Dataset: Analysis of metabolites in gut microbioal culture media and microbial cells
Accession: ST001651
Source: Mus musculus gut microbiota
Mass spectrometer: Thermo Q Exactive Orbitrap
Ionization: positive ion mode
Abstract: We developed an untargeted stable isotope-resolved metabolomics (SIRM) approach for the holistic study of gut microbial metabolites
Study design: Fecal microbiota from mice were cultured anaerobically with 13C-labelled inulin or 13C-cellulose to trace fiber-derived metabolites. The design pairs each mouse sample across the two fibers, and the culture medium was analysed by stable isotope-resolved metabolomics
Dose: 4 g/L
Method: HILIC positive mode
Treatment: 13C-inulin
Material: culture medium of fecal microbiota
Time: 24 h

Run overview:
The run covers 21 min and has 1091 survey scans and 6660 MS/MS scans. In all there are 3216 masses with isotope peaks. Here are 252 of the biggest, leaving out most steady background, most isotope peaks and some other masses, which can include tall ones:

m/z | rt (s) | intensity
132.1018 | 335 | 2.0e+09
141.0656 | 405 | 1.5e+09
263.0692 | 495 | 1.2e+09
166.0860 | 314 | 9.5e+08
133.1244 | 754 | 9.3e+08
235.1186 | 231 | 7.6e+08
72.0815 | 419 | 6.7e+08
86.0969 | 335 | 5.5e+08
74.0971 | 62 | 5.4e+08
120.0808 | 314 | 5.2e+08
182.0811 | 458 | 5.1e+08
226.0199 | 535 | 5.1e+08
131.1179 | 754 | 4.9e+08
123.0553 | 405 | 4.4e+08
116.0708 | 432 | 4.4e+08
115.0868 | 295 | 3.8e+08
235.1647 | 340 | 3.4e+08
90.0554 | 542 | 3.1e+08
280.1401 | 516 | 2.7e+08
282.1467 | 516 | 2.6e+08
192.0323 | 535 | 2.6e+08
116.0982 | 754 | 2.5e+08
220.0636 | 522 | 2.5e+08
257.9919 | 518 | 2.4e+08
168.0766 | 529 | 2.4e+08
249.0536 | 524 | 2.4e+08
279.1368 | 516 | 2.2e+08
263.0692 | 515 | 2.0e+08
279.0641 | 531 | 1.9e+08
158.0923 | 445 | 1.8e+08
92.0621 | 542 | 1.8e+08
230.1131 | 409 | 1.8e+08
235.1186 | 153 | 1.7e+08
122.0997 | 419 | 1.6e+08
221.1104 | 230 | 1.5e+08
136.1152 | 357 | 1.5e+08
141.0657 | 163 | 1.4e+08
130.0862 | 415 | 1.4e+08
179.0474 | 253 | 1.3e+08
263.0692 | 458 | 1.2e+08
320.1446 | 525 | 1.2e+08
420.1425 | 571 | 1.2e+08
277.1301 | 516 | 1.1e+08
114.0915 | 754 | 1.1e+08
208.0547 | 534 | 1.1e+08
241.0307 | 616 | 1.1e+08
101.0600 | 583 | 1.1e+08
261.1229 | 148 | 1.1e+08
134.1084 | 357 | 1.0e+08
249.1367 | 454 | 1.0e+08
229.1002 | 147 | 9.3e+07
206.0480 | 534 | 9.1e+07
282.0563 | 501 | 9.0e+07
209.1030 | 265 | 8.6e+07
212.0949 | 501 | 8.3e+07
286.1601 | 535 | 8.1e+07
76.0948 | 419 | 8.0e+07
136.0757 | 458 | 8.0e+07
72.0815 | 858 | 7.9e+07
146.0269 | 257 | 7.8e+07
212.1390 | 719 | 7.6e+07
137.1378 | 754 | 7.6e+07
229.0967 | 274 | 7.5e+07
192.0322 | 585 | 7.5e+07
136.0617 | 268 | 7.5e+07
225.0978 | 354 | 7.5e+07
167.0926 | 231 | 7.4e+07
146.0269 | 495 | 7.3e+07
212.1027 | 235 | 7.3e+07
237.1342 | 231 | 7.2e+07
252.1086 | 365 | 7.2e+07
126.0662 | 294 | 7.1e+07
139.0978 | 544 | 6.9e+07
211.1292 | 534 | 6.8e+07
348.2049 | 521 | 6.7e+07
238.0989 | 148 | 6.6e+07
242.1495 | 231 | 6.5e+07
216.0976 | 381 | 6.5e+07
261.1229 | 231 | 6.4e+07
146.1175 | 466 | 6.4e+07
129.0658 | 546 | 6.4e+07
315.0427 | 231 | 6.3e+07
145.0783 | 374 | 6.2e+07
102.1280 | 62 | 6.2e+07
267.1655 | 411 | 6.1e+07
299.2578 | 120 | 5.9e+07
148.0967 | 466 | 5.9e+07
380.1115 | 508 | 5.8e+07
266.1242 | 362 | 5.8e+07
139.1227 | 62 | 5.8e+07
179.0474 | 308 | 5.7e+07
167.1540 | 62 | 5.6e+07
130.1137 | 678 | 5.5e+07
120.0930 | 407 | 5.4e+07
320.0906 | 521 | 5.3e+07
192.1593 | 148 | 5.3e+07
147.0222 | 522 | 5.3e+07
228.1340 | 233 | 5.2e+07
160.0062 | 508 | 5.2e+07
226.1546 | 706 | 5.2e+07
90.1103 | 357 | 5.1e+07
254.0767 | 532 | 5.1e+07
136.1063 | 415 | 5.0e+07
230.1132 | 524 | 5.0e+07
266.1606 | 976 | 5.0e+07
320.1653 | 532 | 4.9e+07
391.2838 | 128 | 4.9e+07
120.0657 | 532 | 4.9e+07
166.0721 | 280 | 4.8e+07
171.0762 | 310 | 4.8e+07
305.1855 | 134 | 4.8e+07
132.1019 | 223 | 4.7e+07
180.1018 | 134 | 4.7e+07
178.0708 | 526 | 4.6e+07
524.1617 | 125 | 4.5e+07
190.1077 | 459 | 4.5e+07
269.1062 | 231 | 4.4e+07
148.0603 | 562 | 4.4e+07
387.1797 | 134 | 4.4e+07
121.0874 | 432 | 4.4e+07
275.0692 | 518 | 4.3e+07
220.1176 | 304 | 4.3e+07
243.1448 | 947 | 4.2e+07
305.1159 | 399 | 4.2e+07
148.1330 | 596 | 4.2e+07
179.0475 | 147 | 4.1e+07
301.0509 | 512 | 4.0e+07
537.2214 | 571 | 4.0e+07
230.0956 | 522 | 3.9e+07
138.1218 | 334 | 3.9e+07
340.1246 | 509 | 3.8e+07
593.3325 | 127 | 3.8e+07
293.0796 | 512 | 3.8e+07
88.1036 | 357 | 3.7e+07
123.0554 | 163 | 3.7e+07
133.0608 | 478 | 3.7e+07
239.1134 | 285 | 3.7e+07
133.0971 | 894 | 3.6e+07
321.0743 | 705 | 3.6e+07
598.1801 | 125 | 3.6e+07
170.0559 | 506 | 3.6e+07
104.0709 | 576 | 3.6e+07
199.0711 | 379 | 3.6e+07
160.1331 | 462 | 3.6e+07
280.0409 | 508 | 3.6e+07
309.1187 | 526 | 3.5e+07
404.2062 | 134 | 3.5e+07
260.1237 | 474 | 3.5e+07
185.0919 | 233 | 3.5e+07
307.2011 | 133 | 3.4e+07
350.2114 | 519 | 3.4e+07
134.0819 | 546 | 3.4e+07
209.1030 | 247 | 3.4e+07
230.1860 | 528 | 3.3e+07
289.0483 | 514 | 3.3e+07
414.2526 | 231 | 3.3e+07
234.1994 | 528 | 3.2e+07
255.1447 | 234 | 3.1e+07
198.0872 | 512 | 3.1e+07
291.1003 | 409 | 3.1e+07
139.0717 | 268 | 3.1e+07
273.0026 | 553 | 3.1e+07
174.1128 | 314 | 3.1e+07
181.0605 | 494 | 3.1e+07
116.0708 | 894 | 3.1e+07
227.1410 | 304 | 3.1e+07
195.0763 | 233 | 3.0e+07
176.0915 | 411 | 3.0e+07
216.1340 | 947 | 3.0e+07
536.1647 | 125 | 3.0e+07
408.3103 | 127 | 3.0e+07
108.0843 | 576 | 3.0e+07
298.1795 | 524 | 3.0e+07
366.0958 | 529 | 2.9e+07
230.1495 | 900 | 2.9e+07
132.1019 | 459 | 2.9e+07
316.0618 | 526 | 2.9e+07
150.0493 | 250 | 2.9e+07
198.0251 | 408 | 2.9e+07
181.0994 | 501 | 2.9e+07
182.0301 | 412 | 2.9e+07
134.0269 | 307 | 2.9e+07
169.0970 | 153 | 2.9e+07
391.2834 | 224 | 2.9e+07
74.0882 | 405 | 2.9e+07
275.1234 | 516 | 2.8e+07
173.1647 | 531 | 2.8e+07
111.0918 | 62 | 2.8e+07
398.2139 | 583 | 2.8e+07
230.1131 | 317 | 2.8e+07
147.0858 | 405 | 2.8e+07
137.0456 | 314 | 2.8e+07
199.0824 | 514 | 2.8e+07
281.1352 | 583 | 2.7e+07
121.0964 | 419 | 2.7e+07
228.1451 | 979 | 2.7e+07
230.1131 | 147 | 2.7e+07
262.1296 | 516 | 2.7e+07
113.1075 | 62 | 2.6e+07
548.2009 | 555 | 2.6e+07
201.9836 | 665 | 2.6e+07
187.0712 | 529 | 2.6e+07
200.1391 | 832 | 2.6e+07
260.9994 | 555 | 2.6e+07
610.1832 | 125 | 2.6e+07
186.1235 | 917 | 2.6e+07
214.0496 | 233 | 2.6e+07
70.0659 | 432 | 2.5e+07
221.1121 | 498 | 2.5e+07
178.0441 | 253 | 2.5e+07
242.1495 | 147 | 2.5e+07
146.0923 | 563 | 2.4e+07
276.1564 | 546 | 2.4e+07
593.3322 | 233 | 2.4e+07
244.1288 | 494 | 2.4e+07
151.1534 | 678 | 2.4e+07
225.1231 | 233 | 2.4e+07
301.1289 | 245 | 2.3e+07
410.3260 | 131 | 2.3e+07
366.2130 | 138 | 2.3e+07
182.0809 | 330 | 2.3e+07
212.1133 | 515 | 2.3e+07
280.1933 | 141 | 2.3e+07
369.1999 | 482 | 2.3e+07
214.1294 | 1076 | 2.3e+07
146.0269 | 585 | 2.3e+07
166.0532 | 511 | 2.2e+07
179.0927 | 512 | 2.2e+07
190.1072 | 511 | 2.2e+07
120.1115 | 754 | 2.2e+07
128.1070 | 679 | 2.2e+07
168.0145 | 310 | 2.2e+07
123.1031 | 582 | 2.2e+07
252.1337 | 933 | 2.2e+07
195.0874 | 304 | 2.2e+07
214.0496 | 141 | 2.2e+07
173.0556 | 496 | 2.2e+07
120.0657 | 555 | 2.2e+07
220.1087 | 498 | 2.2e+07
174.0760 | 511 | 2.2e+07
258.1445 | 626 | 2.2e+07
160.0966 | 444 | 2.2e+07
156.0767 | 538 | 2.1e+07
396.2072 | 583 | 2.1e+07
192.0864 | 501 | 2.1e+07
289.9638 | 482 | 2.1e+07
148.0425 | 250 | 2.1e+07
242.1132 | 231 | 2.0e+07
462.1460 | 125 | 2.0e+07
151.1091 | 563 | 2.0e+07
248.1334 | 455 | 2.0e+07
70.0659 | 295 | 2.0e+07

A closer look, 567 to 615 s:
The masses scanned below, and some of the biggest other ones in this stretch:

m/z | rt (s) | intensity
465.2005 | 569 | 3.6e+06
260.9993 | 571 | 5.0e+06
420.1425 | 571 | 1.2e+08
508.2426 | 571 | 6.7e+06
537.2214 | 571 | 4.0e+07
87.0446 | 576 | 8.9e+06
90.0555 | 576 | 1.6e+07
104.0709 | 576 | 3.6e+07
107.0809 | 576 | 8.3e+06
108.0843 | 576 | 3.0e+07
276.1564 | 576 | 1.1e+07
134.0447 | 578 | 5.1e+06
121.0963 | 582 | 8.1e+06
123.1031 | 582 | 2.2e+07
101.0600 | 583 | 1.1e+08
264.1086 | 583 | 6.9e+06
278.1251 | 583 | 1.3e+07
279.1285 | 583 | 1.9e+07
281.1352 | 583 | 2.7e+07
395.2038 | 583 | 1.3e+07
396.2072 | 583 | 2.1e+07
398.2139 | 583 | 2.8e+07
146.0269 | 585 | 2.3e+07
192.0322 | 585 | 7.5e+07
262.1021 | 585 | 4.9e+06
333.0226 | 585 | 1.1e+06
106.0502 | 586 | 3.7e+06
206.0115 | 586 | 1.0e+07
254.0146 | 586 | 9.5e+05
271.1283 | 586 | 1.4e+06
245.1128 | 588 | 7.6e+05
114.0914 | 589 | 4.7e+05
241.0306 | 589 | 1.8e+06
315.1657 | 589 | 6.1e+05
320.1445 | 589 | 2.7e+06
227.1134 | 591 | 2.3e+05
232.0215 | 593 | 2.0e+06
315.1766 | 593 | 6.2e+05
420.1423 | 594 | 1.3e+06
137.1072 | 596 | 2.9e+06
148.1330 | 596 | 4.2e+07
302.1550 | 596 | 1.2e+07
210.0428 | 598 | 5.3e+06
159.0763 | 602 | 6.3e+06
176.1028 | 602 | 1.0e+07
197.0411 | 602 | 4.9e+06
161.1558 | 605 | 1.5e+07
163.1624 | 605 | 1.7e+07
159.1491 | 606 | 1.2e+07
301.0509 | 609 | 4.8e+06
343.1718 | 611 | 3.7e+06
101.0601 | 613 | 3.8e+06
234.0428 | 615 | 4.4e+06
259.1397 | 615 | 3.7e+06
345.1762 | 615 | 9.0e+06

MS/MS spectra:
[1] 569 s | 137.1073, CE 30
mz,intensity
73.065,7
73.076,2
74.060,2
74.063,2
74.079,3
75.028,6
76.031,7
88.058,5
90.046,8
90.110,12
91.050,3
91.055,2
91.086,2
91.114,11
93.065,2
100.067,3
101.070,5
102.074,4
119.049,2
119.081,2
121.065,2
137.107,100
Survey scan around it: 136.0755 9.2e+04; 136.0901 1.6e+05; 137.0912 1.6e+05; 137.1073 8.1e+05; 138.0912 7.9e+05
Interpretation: Fragments with one fitting formula: 91.055 C7H7+. Commonly read as 91.055 (benzyl or tropylium), though other structures fit.

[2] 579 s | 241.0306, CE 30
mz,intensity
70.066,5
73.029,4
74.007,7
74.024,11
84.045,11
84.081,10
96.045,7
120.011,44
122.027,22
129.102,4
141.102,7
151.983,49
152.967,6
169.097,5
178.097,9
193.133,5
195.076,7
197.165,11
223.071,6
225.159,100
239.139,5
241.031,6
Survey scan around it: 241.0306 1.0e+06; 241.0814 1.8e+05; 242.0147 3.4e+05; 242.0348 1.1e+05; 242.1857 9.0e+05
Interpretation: Ion formula C6H13N2O4S2+; adduct and structure open. (p = 1.00).
Peak assignments: 70.066 C4H8N+; 73.029 C3H5O2+; 74.007 C2H4NS+; 74.024 C2H4NO2+; 84.045 C4H6NO+; 84.081 C5H10N+; 96.045 C5H6NO+; 120.011 C3H6NO2S+; 122.027 C3H8NO2S+; 129.102 C6H13N2O+; 151.983 C3H6NO2S2+; 152.967 C3H5O3S2+; 241.031 C6H13N2O4S2+ precursor

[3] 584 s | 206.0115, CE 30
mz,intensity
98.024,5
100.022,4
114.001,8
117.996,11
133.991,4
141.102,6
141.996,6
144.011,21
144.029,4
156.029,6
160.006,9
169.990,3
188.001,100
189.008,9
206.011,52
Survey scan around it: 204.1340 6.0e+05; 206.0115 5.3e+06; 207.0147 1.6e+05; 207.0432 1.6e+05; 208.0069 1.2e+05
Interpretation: C6H8NO5S+; most likely C6H7NO5S as [M+H]+. No structure assigned. (p = 0.85). Likely class: Carboxylic acids and derivatives.
Chance of each structure for C6H7NO5S [M+H]+: 0.20 O=C(O)C1=NC(C(=O)O)CS(=O)C1 (in silico); 0.80 other
Peak assignments: 98.024 C4H4NO2+; 114.001 C4H4NOS+; 117.996 C3H4NO2S+; 133.991 C3H4NO3S+; 141.996 C5H4NO2S+; 144.011 C5H6NO2S+; 144.029 C5H6NO4+; 156.029 C6H6NO4+; 160.006 C5H6NO3S+; 188.001 C6H6NO4S+; 206.011 C6H8NO5S+ precursor

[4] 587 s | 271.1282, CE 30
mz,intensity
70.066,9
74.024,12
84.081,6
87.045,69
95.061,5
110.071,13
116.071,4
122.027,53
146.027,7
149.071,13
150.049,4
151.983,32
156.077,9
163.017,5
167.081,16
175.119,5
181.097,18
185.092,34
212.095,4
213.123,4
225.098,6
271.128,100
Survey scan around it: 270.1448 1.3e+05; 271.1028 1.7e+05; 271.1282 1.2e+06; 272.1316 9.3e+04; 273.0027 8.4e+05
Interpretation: Fragments with one fitting formula: 116.071 C5H10NO2+, 110.071 C5H8N3+, 95.061 C5H7N2+, 87.045 C4H7O2+, 84.081 C5H10N+, 74.024 C2H4NO2+, 70.066 C4H8N+. Commonly read as 110.071 (histidine immonium), though other structures fit.

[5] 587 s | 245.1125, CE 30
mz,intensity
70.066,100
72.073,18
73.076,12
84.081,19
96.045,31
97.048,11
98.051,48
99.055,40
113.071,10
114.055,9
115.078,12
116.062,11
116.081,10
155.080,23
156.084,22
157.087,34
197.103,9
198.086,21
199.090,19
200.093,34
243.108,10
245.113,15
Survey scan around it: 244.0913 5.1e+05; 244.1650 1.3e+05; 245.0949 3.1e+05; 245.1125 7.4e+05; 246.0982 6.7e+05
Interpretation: Neutral losses: C6H10O4 to 99.055. Fragments with one fitting formula: 114.055 C5H8NO2+, 113.071 C5H9N2O+, 99.055 C4H7N2O+, 96.045 C5H6NO+, 84.081 C5H10N+, 73.076 C3H9N2+, 70.066 C4H8N+. Commonly read as 84.081 (lysine or pipecolate immonium), 70.066 (proline immonium), though other structures fit.

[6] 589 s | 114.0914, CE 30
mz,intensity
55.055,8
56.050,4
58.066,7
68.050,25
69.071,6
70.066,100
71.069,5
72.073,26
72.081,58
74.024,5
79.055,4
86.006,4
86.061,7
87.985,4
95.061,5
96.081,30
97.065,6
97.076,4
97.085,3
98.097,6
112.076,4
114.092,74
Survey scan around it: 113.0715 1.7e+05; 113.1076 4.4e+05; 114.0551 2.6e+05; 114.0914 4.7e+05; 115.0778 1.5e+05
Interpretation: C6H12NO+; most likely C6H11NO as [M+H]+. No structure assigned. (p = 0.74).
Peak assignments: 55.055 C4H7+; 56.050 C3H6N+; 58.066 C3H8N+; 68.050 C4H6N+; 69.071 C5H9+; 70.066 C4H8N+; 72.081 C4H10N+; 86.061 C4H8NO+; 96.081 C6H10N+; 97.065 C6H9O+; 114.092 C6H12NO+ precursor

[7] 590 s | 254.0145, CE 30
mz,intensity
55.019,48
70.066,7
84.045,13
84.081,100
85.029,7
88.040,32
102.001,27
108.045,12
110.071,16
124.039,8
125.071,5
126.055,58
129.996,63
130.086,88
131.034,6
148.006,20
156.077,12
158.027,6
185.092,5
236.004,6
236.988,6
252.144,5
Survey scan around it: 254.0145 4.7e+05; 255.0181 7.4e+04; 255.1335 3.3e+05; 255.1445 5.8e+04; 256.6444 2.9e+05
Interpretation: C7H12NO5S2+; most likely C7H11NO5S2 as [M+H]+. No structure assigned. (p = 0.94).
Peak assignments: 55.019 C3H3O+; 70.066 C4H8N+; 84.045 C4H6NO+; 84.081 C5H10N+; 85.029 C4H5O2+; 88.040 C3H6NO2+; 102.001 C3H4NOS+; 108.045 C6H6NO+; 124.039 C6H6NO2+; 126.055 C6H8NO2+; 129.996 C4H4NO2S+; 130.086 C6H12NO2+; 131.034 C5H7O4+; 148.006 C4H6NO3S+; 158.027 C6H8NO2S+; 236.004 C7H10NO4S2+; 236.988 C7H9O5S2+

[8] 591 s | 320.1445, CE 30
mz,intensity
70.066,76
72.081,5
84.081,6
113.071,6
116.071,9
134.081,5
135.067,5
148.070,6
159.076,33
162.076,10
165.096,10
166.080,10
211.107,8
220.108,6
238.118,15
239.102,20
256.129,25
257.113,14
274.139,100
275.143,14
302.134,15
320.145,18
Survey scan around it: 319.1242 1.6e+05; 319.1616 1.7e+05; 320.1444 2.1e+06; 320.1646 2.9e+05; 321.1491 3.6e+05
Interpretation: C12H22N3O7+; most likely C12H21N3O7 as [M+H]+. No structure assigned. (p = 0.95). Likely class: Carboxylic acids and derivatives.
Peak assignments: 70.066 C4H8N+; 72.081 C4H10N+; 84.081 C5H10N+; 113.071 C5H9N2O+; 116.071 C5H10NO2+; 134.081 C5H12NO3+; 159.076 C6H11N2O3+; 162.076 C6H12NO4+; 211.107 C10H15N2O3+; 220.108 C11H14N3O2+; 238.118 C11H16N3O3+; 239.102 C11H15N2O4+; 256.129 C11H18N3O4+; 257.113 C11H17N2O5+; 274.139 C11H20N3O5+; 302.134 C12H20N3O6+; 320.145 C12H22N3O7+ precursor

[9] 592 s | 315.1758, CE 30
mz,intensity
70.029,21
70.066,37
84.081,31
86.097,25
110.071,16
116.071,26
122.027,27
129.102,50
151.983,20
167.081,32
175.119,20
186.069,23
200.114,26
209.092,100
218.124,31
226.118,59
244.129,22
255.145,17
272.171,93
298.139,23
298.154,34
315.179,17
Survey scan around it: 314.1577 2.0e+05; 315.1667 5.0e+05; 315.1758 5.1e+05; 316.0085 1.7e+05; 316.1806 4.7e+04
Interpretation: Neutral losses: HNCO to 272.171. Fragments with one fitting formula: 116.071 C5H10NO2+, 110.071 C5H8N3+, 86.097 C5H12N+, 84.081 C5H10N+, 70.066 C4H8N+, 70.029 C3H4NO+. Commonly read as 110.071 (histidine immonium), 86.097 (leucine or isoleucine immonium), 84.081 (lysine or pipecolate immonium), though other structures fit.

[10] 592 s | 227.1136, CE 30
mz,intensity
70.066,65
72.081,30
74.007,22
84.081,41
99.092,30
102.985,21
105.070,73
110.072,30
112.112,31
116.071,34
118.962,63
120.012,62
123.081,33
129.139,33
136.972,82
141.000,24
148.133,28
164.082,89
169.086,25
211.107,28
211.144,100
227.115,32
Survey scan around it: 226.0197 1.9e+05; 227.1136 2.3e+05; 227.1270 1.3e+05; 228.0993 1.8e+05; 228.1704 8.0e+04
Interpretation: Tentative composition C9H15N4O3+.

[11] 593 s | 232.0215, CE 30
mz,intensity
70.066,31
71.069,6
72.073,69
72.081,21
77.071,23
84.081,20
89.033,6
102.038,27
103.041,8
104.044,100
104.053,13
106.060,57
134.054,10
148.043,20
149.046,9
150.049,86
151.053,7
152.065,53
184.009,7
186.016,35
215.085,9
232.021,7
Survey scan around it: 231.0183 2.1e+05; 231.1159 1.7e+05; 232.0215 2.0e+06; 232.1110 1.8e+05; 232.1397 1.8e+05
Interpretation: Neutral losses: CH2O2 to 186.016, SO3 to 152.065. Fragments with one fitting formula: 77.071 C2H9N2O+.

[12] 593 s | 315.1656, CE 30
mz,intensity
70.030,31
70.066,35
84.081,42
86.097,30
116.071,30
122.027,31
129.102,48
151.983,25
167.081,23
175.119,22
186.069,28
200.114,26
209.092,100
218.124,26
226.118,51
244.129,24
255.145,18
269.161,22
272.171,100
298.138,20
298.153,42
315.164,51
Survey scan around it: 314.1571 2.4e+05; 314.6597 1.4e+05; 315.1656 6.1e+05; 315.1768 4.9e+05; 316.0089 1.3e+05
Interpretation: Fragments with one fitting formula: 129.102 C6H13N2O+, 116.071 C5H10NO2+, 86.097 C5H12N+, 84.081 C5H10N+, 70.066 C4H8N+. Commonly read as 86.097 (leucine or isoleucine immonium), 84.081 (lysine or pipecolate immonium), 70.066 (proline immonium), though other structures fit. The spectrum may be mixed.

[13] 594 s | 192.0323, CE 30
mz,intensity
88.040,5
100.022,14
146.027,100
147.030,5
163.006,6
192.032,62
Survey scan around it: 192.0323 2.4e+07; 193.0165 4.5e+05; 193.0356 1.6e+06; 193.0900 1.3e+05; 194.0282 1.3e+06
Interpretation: C6H10NO4S+; most likely C6H9NO4S as [M+H]+. No structure assigned. (p = 0.99). Likely class: Carboxylic acids and derivatives.
Chance of each structure for C6H9NO4S [M+H]+: 0.19 thiomorpholine-2,5-dicarboxylic acid, O=C(O)C1CSC(C(=O)O)CN1; 0.19 2-methyl-1,3-thiazolidine-2,4-dicarboxylic acid, CC1(C(=O)O)NC(C(=O)O)CS1; 0.06 thiomorpholine-3,5-dicarboxylic acid, O=C(O)C1CSCC(C(=O)O)N1; 0.04 2-(carboxymethyl)-1,3-thiazolidine-4-carboxylic acid, O=C(O)CC1NC(C(=O)O)CS1; 0.52 other
Peak assignments: 88.040 C3H6NO2+; 100.022 C4H6NS+; 146.027 C5H8NO2S+; 163.006 C5H7O4S+; 192.032 C6H10NO4S+ precursor

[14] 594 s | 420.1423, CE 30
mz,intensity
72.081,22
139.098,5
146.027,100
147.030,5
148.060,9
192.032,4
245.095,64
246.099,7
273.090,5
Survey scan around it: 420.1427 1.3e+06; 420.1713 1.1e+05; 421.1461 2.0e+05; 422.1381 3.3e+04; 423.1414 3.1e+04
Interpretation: C16H26N3O8S+; most likely C16H25N3O8S as [M+H]+. No structure assigned. (p = 0.93). Likely class: Carboxylic acids and derivatives.
Peak assignments: 72.081 C4H10N+; 146.027 C5H8NO2S+; 148.060 C5H10NO4+; 192.032 C6H10NO4S+; 245.095 C10H17N2O3S+; 273.090 C11H17N2O4S+

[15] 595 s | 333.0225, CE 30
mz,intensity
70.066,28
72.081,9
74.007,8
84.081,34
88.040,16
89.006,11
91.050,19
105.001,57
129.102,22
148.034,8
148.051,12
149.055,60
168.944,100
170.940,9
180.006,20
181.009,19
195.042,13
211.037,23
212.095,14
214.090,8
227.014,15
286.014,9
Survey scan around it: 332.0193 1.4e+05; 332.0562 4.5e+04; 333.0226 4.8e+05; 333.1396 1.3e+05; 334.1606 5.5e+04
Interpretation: Fragments with one fitting formula: 129.102 C6H13N2O+, 88.040 C3H6NO2+, 84.081 C5H10N+, 72.081 C4H10N+, 70.066 C4H8N+. Commonly read as 84.081 (lysine or pipecolate immonium), 70.066 (proline immonium), though other structures fit.

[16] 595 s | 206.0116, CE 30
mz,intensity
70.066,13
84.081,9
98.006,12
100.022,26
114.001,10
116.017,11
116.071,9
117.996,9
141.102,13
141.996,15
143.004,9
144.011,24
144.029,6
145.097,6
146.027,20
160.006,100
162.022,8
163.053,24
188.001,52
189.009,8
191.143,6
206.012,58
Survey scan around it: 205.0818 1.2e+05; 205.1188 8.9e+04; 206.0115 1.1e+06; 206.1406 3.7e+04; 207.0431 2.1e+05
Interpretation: Tentative composition C6H8NO5S+. This ion alone may not settle the call. (p = 0.75).
Peak assignments: 70.066 C4H8N+; 98.006 C4H4NS+; 100.022 C4H6NS+; 114.001 C4H4NOS+; 116.017 C4H6NOS+; 117.996 C3H4NO2S+; 141.996 C5H4NO2S+; 144.011 C5H6NO2S+; 144.029 C5H6NO4+; 160.006 C5H6NO3S+; 162.022 C5H8NO3S+; 188.001 C6H6NO4S+; 206.012 C6H8NO5S+ precursor

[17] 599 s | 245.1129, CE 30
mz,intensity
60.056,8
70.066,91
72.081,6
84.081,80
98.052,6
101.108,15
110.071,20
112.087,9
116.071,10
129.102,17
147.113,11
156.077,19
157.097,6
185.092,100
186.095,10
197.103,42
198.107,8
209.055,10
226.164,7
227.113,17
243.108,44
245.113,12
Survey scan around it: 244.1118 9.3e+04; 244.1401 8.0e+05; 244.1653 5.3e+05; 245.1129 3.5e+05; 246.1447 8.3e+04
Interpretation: Tentative composition C10H17N2O5+. (p = 0.58).
Peak assignments: 70.066 C4H8N+; 72.081 C4H10N+; 84.081 C5H10N+; 101.108 C5H13N2+; 116.071 C5H10NO2+; 129.102 C6H13N2O+; 147.113 C6H15N2O2+; 157.097 C7H13N2O2+; 185.092 C8H13N2O3+; 245.113 C10H17N2O5+ precursor

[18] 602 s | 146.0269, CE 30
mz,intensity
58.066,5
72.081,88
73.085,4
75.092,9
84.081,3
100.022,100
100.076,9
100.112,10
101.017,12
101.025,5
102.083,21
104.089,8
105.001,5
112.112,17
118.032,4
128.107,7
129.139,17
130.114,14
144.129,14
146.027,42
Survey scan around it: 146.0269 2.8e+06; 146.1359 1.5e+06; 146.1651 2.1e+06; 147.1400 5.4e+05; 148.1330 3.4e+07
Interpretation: Comes out with scan 13, whose fragments include this mass, so it may be a piece broken off in the ion source. Without that clue: Ion formula C5H8NO2S+; adduct and structure open. The spectrum may be mixed.

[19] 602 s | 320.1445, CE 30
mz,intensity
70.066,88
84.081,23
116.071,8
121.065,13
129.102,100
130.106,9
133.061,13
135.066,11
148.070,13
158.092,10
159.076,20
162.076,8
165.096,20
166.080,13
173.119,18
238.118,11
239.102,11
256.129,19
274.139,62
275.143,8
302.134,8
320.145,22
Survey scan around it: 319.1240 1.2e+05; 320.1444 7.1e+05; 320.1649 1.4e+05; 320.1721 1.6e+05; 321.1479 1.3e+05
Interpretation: C12H22N3O7+; most likely C12H21N3O7 as [M+H]+. No structure assigned. (p = 0.86).
Peak assignments: 70.066 C4H8N+; 84.081 C5H10N+; 116.071 C5H10NO2+; 121.065 C8H9O+; 129.102 C6H13N2O+; 133.061 C4H9N2O3+; 158.092 C6H12N3O2+; 159.076 C6H11N2O3+; 162.076 C6H12NO4+; 238.118 C11H16N3O3+; 239.102 C11H15N2O4+; 256.129 C11H18N3O4+; 274.139 C11H20N3O5+; 302.134 C12H20N3O6+; 320.145 C12H22N3O7+ precursor

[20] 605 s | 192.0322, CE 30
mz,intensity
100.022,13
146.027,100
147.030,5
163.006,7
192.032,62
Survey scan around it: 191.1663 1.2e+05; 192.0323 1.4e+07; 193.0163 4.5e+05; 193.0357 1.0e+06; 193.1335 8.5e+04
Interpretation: C6H10NO4S+; most likely C6H9NO4S as [M+H]+. No structure assigned. (p = 0.99). Likely class: Carboxylic acids and derivatives.
Chance of each structure for C6H9NO4S [M+H]+: 0.19 thiomorpholine-2,5-dicarboxylic acid, O=C(O)C1CSC(C(=O)O)CN1; 0.19 2-methyl-1,3-thiazolidine-2,4-dicarboxylic acid, CC1(C(=O)O)NC(C(=O)O)CS1; 0.06 thiomorpholine-3,5-dicarboxylic acid, O=C(O)C1CSCC(C(=O)O)N1; 0.04 2-(carboxymethyl)-1,3-thiazolidine-4-carboxylic acid, O=C(O)CC1NC(C(=O)O)CS1; 0.52 other
Peak assignments: 100.022 C4H6NS+; 146.027 C5H8NO2S+; 163.006 C5H7O4S+; 192.032 C6H10NO4S+ precursor

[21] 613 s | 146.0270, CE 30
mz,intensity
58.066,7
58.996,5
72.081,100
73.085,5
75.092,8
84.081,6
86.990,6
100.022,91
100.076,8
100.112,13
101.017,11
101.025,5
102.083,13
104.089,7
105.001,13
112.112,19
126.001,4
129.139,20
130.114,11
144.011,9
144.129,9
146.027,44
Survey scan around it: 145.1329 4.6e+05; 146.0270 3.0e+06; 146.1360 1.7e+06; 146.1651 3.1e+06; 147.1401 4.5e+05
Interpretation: This mass peaks at the same time as that of scan 13, whose fragments include this mass, so it may be a piece broken off in the ion source. Going by this scan only: Ion formula C5H8NO2S+; adduct and structure open. The spectrum may be mixed.

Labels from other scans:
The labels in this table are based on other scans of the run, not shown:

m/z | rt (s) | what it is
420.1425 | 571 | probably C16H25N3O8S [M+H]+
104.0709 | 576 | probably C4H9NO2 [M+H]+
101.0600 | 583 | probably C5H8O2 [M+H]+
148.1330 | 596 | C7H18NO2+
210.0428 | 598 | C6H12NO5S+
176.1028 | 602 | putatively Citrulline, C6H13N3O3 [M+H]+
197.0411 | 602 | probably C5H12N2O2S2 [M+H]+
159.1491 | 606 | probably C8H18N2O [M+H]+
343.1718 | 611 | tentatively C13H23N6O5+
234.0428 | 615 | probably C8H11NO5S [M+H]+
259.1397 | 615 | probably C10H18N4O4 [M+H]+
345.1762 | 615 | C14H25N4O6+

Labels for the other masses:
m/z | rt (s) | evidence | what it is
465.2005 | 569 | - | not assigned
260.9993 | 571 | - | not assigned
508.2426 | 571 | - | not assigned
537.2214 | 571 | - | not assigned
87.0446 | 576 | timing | probably [M+H-NH3]+ of the molecule that gives 104.0709 (C4H9NO2)
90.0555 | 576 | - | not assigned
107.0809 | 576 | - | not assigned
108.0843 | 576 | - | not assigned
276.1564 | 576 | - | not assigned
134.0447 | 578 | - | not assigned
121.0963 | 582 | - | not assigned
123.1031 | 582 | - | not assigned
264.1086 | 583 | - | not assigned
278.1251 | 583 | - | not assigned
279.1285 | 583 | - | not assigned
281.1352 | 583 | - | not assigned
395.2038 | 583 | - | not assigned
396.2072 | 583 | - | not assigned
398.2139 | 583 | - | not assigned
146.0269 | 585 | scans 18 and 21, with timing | C5H8NO2S+, probably an in-source fragment of the molecule that gives 192.0322 (C6H9NO4S)
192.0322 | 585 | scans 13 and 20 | probably C6H9NO4S [M+H]+
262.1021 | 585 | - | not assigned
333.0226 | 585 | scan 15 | not assigned
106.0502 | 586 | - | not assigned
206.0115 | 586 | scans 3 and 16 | probably C6H7NO5S [M+H]+
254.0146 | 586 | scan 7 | probably C7H11NO5S2 [M+H]+
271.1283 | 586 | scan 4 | not assigned
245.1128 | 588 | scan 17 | tentatively C10H17N2O5+
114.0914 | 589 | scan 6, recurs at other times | probably C6H11NO [M+H]+ (perhaps background, or a peak's tail)
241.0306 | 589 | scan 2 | C6H13N2O4S2+
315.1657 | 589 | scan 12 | not assigned
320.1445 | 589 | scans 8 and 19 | probably C12H21N3O7 [M+H]+
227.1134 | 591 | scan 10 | tentatively C9H15N4O3+
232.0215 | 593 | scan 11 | not assigned
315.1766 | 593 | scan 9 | not assigned
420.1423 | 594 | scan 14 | probably C16H25N3O8S [M+H]+
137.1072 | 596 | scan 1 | not assigned
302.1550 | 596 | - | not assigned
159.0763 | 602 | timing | probably [M+H-NH3]+ of the molecule that gives 176.1028 (putatively Citrulline)
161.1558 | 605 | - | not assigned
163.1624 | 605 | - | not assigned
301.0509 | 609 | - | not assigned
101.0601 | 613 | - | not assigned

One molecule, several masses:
- At 576 s, 2 masses probably come from one molecule, C4H9NO2: 104.0709 [M+H]+ and 87.0446 [M+H-NH3]+.
- At 585 s, 2 masses probably come from one molecule, C6H9NO4S: 192.0322 [M+H]+ and 146.0269 fragment.
- At 602 s, 2 masses probably come from one molecule, putatively Citrulline (C6H13N3O3): 176.1028 [M+H]+ and 159.0763 [M+H-NH3]+.